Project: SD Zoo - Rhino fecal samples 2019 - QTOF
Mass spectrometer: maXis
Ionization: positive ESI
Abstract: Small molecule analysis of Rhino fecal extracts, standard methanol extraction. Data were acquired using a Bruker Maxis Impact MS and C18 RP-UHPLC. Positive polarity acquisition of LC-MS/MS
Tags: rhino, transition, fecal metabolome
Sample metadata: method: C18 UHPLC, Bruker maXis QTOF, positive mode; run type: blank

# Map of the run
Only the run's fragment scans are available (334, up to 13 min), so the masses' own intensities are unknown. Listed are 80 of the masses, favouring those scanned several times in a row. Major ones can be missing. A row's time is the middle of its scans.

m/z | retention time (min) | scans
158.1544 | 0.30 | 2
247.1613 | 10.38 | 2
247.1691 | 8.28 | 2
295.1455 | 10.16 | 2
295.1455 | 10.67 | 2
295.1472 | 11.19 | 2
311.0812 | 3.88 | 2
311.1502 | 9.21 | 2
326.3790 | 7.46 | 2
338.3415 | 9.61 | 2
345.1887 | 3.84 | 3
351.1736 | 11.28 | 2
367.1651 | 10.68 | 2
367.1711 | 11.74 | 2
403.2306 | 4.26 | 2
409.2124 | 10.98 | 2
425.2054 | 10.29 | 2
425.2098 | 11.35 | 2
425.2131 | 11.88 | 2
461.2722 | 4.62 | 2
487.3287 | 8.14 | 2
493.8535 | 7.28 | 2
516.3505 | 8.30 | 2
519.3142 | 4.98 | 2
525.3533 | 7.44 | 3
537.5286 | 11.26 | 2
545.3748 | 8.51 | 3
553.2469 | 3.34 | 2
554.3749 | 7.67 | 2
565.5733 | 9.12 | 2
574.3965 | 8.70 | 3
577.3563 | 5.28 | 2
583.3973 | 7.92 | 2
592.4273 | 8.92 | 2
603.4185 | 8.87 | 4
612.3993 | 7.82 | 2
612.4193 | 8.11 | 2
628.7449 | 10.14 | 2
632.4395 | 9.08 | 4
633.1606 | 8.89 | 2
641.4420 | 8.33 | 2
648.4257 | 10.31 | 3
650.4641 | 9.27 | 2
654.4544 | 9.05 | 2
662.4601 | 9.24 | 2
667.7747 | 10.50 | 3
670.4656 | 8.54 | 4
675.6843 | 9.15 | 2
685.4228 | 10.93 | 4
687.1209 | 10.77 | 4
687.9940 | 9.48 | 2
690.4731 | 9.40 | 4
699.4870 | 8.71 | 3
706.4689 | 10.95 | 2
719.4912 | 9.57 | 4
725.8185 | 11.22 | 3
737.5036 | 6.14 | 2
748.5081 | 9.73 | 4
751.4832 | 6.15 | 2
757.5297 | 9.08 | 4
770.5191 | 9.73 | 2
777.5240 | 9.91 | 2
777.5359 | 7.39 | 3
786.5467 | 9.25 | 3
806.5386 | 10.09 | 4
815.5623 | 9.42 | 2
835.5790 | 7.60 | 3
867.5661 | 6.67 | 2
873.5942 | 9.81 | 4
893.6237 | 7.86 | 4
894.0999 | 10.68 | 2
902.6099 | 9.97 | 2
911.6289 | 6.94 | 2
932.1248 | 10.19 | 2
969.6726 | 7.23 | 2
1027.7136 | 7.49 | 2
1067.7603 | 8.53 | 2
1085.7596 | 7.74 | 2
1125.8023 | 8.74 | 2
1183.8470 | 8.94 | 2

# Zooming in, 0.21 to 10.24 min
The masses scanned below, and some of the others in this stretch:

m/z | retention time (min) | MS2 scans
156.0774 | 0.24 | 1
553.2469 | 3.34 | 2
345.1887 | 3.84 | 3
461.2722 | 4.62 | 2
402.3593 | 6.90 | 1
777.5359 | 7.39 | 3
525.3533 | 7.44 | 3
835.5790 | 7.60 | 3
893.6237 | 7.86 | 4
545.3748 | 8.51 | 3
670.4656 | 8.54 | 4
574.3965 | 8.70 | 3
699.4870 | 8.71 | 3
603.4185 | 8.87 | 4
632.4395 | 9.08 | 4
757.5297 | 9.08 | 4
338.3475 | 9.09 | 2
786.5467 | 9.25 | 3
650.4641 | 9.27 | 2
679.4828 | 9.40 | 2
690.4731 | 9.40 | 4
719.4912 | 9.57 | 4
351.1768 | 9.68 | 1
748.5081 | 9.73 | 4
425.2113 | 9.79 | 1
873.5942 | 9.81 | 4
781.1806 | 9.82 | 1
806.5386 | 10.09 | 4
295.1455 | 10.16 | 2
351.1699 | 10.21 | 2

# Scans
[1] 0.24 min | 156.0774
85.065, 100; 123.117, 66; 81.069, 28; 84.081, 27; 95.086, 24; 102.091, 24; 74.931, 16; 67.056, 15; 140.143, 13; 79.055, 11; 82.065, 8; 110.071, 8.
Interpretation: Tentative composition C6H10N3O2+.

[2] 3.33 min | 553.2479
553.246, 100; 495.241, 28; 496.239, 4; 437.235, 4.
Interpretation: Tentative composition C24H41O14+. This ion alone may not settle the call.
Peaks: 437.235: C20H37O10+; 495.241: C22H39O12+ (loss of C2H2O2); 553.246: C24H41O14+ precursor

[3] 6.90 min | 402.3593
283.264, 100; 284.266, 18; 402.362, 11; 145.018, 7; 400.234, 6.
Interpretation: Tentative composition C23H48NO4+.
Peaks: 283.264: C18H35O2+; 402.362: C23H48NO4+ precursor

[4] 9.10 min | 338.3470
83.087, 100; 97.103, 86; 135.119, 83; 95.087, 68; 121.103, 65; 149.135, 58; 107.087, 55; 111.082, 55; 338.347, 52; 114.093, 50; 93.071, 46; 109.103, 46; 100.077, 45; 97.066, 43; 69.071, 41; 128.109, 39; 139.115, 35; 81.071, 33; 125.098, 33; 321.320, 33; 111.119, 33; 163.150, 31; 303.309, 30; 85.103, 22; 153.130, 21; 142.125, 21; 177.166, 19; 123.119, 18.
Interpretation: Mass differences fit NH3 to 321.320, H2O + NH3 to 303.309. By mass alone: 69.071 C5H9+.

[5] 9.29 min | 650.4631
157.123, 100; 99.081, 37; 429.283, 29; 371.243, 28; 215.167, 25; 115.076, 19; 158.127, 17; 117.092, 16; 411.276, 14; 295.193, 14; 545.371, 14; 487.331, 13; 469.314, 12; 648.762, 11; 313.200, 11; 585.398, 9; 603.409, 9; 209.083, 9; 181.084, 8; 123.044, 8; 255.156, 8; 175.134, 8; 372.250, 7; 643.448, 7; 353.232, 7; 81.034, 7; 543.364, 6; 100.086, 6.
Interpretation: Candidate ion formulas, none certain: C37H64NO8+ 0.53. Assuming C37H64NO8+: fragment formulas: 469.314 C26H45O7+, 429.283 C23H41O7+, 411.276 C23H39O6+, 371.243 C20H35O6+, 353.232 C20H33O5+, 313.200 C17H29O5+, 209.083 C11H13O4+, 175.134 C9H19O3+, 157.123 C9H17O2+, 117.092 C6H13O2+, 115.076 C6H11O2+, 99.081 C6H11O+, 81.034 C5H5O+.

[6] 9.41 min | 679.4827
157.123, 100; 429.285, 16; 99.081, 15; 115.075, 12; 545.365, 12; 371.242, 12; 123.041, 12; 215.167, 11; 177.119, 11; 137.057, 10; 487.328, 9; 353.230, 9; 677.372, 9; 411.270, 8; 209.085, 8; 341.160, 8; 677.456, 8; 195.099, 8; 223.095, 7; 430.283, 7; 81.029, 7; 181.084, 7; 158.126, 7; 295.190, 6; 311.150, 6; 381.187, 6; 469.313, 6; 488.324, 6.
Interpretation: By mass alone: 157.123 C9H17O2+, 99.081 C6H11O+.

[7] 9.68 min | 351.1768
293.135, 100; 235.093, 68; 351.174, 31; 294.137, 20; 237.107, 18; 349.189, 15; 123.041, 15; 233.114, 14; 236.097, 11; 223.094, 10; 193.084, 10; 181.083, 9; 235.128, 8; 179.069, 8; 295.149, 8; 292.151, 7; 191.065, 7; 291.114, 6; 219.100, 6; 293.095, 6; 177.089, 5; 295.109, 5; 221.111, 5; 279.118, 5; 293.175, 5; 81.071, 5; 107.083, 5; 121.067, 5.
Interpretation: Ion C17H28NaO6+, likely [M+Na]+ of C17H28O6; structure open.
Peaks: 81.071: C6H9+; 177.089: C9H14NaO2+; 179.069: C8H12NaO3+; 181.083: C8H14NaO3+; 193.084: C9H14NaO3+; 219.100: C11H16NaO3+; 223.094: C10H16NaO4+; 233.114: C12H18NaO3+; 235.093: C11H16NaO4+; 279.118: C13H20NaO5+ (loss of C4H8O); 293.135: C14H22NaO5+ (loss of C3H6O); 351.174: C17H28NaO6+ precursor

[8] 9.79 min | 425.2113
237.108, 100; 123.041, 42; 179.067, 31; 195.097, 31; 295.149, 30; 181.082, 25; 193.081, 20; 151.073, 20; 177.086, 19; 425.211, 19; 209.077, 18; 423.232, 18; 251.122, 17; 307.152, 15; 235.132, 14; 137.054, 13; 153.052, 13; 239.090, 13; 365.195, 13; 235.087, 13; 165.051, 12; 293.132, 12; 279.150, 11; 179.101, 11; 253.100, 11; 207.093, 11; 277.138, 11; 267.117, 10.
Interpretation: Ion C20H34NaO8+, likely [M+Na]+ of C20H34O8; structure open.
Peaks: 151.073: C7H12NaO2+; 153.052: C6H10NaO3+; 165.051: C7H10NaO3+; 179.067: C8H12NaO3+; 181.082: C8H14NaO3+; 209.077: C9H14NaO4+; 237.108: C11H18NaO4+; 239.090: C10H16NaO5+; 425.211: C20H34NaO8+ precursor

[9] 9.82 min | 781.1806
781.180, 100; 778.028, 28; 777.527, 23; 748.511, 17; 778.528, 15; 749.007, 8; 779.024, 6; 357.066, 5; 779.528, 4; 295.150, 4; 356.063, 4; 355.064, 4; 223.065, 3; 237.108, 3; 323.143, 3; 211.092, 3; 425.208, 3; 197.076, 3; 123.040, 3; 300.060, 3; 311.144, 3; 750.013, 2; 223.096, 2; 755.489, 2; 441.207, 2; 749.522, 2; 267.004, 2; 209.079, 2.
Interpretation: Tentative composition C32H38NaO21+.

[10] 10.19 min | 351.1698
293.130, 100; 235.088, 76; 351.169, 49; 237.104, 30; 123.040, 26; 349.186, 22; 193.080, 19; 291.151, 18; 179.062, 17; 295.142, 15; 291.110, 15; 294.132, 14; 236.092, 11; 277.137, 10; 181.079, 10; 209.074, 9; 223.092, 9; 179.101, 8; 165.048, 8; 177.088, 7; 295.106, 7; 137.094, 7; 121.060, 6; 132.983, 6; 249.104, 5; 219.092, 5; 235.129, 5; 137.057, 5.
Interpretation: Candidate ion formulas, none certain: C13H27N4O5S+ 0.18. Mass differences fit C2H4O2 to 291.151.

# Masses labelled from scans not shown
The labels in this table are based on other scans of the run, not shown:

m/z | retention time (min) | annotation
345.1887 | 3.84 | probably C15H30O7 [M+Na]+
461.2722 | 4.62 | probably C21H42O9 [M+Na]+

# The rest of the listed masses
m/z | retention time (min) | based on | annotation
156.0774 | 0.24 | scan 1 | tentatively C6H10N3O2+
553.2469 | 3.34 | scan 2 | tentatively C24H41O14+
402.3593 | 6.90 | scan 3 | tentatively C23H48NO4+
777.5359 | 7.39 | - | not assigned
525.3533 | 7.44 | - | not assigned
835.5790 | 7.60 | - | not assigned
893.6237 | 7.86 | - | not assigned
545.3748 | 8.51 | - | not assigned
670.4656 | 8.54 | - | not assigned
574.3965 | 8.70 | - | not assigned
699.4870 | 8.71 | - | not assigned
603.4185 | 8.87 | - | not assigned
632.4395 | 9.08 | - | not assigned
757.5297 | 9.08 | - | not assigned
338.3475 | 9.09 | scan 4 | not assigned
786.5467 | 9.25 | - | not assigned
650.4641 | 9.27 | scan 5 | not assigned
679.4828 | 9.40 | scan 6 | not assigned
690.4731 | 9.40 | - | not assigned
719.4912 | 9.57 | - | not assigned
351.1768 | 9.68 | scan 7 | probably C17H28O6 [M+Na]+
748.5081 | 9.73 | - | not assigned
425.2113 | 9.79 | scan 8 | probably C20H34O8 [M+Na]+
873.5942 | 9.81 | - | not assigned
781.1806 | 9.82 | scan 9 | tentatively C32H38NaO21+
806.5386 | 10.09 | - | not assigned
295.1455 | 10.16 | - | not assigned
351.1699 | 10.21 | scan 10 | not assigned